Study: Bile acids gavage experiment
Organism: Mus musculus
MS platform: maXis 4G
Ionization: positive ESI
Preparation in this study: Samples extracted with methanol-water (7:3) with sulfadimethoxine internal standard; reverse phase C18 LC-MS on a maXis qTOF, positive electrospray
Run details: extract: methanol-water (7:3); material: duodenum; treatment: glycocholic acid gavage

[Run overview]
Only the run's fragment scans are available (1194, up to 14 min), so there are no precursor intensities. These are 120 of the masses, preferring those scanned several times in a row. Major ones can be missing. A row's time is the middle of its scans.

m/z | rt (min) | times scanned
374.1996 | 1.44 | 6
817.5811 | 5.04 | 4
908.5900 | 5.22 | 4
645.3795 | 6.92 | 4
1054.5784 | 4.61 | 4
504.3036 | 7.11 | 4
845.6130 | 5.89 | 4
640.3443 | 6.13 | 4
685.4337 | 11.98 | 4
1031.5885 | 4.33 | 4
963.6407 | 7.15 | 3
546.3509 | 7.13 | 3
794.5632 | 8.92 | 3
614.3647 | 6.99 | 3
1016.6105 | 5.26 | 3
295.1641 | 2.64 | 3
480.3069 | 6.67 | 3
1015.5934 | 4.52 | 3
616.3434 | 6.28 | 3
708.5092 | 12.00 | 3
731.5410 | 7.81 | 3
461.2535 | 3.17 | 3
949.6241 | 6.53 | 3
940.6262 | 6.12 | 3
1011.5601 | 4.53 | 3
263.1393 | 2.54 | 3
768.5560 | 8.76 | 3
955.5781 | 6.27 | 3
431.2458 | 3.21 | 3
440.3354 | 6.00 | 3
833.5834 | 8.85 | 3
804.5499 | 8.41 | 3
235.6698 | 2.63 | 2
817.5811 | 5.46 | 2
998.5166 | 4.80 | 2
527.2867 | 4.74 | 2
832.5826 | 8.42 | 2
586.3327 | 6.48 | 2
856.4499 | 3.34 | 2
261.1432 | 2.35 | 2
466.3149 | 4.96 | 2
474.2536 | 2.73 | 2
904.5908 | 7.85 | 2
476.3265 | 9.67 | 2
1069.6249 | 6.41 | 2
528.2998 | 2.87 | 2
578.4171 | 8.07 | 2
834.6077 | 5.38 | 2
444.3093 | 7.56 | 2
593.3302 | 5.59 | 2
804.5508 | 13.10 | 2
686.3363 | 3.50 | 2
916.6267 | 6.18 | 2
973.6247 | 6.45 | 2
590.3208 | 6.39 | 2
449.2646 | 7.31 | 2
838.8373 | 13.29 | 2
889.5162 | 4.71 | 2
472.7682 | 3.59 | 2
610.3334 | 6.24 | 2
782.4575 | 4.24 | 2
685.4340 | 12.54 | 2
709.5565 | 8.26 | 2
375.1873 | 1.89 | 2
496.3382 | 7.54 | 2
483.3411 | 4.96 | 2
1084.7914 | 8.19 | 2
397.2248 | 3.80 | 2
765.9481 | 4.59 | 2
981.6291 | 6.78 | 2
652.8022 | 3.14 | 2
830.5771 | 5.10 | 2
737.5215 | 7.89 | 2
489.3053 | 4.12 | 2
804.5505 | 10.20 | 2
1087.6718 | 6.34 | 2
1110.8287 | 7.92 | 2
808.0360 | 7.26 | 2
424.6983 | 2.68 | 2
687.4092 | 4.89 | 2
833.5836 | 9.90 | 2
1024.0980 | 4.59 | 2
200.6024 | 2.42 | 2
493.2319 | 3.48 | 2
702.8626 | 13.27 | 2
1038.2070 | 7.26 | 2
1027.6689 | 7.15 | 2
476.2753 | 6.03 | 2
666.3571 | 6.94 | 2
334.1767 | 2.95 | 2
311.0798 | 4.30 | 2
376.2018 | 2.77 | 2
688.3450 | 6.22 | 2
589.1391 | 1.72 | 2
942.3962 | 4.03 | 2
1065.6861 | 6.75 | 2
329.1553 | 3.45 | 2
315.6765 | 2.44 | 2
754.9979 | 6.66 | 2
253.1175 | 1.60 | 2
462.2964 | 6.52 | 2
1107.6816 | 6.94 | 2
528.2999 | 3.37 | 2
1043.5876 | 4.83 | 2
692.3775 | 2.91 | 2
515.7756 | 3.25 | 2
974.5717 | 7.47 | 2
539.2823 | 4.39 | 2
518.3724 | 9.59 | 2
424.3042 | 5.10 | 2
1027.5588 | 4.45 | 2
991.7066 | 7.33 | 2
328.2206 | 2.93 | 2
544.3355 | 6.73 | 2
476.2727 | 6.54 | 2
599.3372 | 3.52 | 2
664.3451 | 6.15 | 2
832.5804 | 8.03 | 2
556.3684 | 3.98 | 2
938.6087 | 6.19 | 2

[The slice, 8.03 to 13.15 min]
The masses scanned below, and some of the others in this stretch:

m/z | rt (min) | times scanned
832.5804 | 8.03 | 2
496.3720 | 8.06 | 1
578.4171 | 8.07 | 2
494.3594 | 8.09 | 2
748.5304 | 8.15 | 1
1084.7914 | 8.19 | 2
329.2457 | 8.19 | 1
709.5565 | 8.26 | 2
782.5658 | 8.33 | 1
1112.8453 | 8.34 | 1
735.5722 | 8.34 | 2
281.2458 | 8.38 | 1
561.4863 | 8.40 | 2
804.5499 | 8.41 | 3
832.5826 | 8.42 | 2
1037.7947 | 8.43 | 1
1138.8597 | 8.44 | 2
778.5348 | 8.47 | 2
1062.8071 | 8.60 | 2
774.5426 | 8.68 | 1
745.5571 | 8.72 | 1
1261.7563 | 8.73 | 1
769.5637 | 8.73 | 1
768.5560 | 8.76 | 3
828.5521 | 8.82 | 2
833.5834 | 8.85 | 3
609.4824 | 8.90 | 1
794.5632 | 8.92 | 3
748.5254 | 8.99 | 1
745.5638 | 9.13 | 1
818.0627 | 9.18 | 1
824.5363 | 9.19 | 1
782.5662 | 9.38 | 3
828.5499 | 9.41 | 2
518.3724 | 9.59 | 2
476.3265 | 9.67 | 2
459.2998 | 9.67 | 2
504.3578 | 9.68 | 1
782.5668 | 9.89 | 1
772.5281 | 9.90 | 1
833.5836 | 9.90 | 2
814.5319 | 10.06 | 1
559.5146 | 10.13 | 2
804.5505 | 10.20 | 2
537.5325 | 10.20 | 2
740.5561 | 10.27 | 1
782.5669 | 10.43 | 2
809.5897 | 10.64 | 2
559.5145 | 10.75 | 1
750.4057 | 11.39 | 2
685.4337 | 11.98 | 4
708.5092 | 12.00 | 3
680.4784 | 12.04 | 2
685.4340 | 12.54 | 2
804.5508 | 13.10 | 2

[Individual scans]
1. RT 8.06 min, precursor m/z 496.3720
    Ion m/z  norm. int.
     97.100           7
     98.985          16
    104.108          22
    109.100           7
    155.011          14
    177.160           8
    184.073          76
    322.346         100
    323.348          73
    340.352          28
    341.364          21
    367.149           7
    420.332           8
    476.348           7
Ion C25H55NO6P+, likely [M+H]+ of C25H54NO6P; structure open. This scan alone may not settle the call. (p = 0.75).
Possible structures for C25H54NO6P [M+H]+ (probability): 1-O-Hexadecyl-2-O-methyl-rac-glycero-3-phosphocholine, CCCCCCCCCCCCCCCCOCC(COP(=O)([O-])OCC[N+](C)(C)C)OC 29%; 1-O-hexadecyl-2-C-methyl-3-phosphatidylcholine, CCCCCCCCCCCCCCCCOCC(C)(O)COP(=O)([O-])OCC[N+](C)(C)C 9%; none of these 62%

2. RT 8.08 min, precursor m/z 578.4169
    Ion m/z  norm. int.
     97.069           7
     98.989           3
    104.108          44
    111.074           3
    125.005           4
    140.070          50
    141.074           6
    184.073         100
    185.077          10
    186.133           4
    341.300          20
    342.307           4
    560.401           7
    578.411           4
Peaks explained: 184.073 C5H15NO4P+, 140.070 C7H10NO2+. Level 3: LPC 22:1 | C30H60NO7P | [M+H]+. The chain is known only by its carbons and double bonds.

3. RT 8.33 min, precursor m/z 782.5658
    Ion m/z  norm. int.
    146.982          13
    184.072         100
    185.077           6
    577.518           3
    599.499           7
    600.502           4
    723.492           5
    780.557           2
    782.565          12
Fragment formulas: 723.492 C39H73NaO8P+, 599.499 C37H68NaO4+, 146.982 C2H5NaO4P+. Composition C42H82NNaO8P+; not identified further. (p = 0.97) Class: Glycerophospholipids.

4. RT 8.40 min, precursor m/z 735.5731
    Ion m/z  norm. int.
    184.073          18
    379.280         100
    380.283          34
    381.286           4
Composition C42H80NaO8+; not identified further. (p = 0.95) Class: Glycerolipids.

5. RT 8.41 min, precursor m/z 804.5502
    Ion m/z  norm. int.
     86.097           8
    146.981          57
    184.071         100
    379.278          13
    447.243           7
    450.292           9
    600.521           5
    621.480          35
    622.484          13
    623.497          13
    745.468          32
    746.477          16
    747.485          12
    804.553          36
Assigned product ions: 146.981 C2H5NaO4P+, 86.097 C5H12N+. Composition C44H80NNaO8P+; not identified further. (p = 0.98)

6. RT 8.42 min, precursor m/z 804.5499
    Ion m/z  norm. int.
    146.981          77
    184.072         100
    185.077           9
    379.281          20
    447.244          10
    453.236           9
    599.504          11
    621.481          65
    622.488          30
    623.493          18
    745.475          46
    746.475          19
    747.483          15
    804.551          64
Composition C44H80NNaO8P+; not identified further. (p = 0.98) Class: Glycerophospholipids.

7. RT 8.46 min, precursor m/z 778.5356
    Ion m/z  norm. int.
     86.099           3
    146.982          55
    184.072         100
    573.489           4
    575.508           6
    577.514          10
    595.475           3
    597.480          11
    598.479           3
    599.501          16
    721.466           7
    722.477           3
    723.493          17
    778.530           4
Peaks explained: 723.493 C41H72O8P+, 599.501 C39H67O4+, 184.072 C5H15NO4P+. Lipid PC 36:6 (C44H76NO8P, [M+H]+); chains and positions are not fixed. (p = 0.95)

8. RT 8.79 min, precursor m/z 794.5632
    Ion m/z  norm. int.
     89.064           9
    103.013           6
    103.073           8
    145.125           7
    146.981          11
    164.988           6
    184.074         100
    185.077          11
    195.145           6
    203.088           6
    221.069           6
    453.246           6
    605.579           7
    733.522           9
Best ion formula, uncertain: C45H81NO8P+. (p = 0.60)

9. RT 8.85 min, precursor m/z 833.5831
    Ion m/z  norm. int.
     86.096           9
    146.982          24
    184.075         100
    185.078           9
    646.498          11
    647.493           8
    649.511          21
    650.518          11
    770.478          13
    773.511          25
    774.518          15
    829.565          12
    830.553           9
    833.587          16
Probably PC 40:7, C48H82NO8P, as [M+H]+. What was isolated is the M+1 isotope of that ion. (p = 0.75)

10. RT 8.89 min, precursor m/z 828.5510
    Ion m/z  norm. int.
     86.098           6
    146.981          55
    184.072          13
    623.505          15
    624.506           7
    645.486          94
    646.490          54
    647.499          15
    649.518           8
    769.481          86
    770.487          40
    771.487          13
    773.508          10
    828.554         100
Fragments: 769.481 C43H71NaO8P+, 623.505 C41H67O4+, 146.981 C2H5NaO4P+. Composition C46H80NNaO8P+; not identified further. (p = 0.98) Class: Glycerophospholipids.

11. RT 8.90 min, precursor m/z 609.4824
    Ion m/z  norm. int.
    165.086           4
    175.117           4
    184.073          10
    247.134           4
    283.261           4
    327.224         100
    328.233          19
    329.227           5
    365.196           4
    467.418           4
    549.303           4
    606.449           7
Best ion formula, uncertain: C40H65O4+. Another ion of the same compound would help confirm this. Much of the strong signal is not assigned to this ion.

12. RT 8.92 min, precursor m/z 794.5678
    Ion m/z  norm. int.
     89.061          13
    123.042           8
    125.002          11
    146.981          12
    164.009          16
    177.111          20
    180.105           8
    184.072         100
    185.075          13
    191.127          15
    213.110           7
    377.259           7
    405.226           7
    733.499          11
Peaks explained: 191.127 C9H19O4+, 184.072 C5H15NO4P+. Best ion formula, uncertain: C45H81NO8P+.

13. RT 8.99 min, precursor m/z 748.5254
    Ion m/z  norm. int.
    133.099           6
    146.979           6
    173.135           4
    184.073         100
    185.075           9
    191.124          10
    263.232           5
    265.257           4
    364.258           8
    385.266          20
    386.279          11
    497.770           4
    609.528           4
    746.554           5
Best ion formula, uncertain: C43H75NO7P+. (p = 0.76)

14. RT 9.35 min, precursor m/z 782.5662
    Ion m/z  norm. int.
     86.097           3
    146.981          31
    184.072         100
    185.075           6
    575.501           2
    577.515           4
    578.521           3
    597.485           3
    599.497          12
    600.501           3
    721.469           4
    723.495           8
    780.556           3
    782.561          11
Fragments: 723.495 C39H73NaO8P+, 577.515 C35H70NaO4+, 146.981 C2H5NaO4P+. Composition C42H82NNaO8P+; not identified further. (p = 0.97) Class: Glycerophospholipids.

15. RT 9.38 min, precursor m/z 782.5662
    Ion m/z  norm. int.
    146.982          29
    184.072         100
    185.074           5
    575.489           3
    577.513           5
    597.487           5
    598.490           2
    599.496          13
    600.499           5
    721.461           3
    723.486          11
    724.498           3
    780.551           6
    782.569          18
Composition C42H82NNaO8P+; not identified further. (p = 0.97) Class: Glycerophospholipids.

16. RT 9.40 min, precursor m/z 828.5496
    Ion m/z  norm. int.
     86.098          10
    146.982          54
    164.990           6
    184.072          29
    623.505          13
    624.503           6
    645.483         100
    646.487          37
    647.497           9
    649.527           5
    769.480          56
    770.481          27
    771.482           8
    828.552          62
Composition C46H80NNaO8P+; not identified further. (p = 0.98) Class: Glycerophospholipids.

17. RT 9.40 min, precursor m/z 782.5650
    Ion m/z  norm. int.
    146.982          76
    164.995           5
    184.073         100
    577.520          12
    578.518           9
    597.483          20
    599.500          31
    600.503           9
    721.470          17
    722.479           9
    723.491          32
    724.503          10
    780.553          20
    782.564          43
Composition C42H82NNaO8P+; not identified further. (p = 1.00) Class: Glycerophospholipids.

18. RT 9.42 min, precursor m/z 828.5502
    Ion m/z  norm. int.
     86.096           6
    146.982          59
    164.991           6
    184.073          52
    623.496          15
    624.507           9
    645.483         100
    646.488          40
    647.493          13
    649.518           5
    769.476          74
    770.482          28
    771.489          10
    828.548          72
Fragment formulas: 769.476 C43H71NaO8P+, 146.982 C2H5NaO4P+. Composition C46H80NNaO8P+; not identified further. (p = 0.98) Class: Glycerophospholipids.

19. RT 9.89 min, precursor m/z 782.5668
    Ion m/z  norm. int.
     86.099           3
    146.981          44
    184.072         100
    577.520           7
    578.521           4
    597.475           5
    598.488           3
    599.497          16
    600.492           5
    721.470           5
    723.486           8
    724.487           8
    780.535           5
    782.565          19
Fragments: 724.487 C38H72NNaO8P+, 577.520 C37H69O4+, 146.981 C2H5NaO4P+. Composition C42H82NNaO8P+; not identified further. (p = 0.97) Class: Glycerophospholipids.

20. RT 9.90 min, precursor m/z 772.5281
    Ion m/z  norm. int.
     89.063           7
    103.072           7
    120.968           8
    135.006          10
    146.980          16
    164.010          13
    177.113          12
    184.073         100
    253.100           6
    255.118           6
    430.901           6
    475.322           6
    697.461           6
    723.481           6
Best ion formula, uncertain: C45H75NO7P+.

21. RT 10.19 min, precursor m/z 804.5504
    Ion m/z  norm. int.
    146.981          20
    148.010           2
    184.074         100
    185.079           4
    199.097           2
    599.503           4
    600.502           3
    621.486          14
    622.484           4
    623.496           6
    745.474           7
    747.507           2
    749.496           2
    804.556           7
Lipid PC 38:7 (C46H78NO8P, [M+H]+); chains and positions are not fixed. (p = 0.91)

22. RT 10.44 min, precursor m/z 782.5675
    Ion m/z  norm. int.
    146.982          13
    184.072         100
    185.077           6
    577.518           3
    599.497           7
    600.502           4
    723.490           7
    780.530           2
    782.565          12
Composition C42H82NNaO8P+; not identified further. (p = 0.97) Class: Glycerophospholipids.

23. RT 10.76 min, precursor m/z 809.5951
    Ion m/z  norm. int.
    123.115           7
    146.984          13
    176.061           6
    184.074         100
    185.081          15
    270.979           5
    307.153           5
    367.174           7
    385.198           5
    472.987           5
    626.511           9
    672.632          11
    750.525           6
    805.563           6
Fragment formulas: 367.174 C19H27O7+, 185.081 C9H13O4+, 184.074 C5H15NO4P+, 146.984 C4H4O4P+. Tentatively the lipid PS 36:0 (C42H82NO10P, [M+NH4]+). (p = 0.58)

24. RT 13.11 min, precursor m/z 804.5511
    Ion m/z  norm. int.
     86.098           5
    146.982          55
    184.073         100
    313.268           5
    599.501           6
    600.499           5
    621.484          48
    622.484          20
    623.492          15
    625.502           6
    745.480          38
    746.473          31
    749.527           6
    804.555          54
Fragments: 746.473 C40H70NNaO8P+, 745.480 C41H71NaO8P+, 146.982 C2H5NaO4P+. Composition C44H80NNaO8P+; not identified further. (p = 0.98)

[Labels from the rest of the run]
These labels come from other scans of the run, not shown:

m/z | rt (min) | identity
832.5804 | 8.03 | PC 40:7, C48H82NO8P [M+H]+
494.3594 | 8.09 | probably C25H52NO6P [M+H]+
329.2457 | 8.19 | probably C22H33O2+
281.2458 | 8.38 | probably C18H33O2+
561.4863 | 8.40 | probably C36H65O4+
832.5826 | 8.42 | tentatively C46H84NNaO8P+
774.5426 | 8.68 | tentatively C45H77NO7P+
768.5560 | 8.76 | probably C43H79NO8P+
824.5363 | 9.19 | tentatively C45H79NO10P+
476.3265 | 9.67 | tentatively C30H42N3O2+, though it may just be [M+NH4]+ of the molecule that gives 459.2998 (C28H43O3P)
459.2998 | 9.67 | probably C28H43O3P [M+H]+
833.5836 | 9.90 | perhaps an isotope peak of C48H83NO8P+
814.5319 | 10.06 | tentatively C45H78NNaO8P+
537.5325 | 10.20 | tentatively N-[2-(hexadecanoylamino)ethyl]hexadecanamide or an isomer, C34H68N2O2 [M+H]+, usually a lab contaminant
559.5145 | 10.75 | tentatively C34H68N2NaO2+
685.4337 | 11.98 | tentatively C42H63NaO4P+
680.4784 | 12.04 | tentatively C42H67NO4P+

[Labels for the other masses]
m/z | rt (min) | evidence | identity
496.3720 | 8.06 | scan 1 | probably C25H54NO6P [M+H]+
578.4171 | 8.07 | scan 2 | LPC 22:1, C30H60NO7P [M+H]+
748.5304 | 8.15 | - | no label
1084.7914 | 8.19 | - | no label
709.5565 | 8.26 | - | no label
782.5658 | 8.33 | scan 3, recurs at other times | C42H82NNaO8P+ (perhaps background, or a peak's tail)
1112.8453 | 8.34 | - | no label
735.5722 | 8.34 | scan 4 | C42H80NaO8+
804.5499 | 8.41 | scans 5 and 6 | C44H80NNaO8P+
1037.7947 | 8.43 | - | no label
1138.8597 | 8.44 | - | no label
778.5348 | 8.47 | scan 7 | PC 36:6, C44H76NO8P [M+H]+
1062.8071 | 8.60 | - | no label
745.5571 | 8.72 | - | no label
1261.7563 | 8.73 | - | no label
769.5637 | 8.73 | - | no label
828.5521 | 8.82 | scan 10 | C46H80NNaO8P+
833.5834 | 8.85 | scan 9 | perhaps an isotope peak of C48H83NO8P+
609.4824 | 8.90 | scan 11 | tentatively C40H65O4+ (the spectrum may be mixed)
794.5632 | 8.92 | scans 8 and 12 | tentatively C45H81NO8P+
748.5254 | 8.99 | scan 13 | tentatively C43H75NO7P+
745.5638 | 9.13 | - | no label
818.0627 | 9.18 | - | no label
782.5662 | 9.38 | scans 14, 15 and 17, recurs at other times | C42H82NNaO8P+ (perhaps background, or a peak's tail)
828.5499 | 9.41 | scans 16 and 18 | C46H80NNaO8P+
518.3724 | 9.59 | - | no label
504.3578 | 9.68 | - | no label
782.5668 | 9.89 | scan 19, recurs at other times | C42H82NNaO8P+ (perhaps background, or a peak's tail)
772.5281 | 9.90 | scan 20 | tentatively C45H75NO7P+
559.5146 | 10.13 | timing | probably [M+Na]+ of the molecule that gives 537.5325 (tentatively N-[2-(hexadecanoylamino)ethyl]hexadecanamide or an isomer), usually a lab contaminant
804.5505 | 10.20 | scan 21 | PC 38:7, C46H78NO8P [M+H]+
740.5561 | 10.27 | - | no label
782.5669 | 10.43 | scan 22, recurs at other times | C42H82NNaO8P+ (perhaps background, or a peak's tail)
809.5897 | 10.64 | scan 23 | tentatively PS 36:0, C42H82NO10P [M+NH4]+
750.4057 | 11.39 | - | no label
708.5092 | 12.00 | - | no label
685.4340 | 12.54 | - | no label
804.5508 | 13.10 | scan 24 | C44H80NNaO8P+

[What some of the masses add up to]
- At 10.20 min, 2 masses probably come from one molecule, tentatively N-[2-(hexadecanoylamino)ethyl]hexadecanamide or an isomer (C34H68N2O2), usually a lab contaminant: 537.5325 [M+H]+ and 559.5146 [M+Na]+.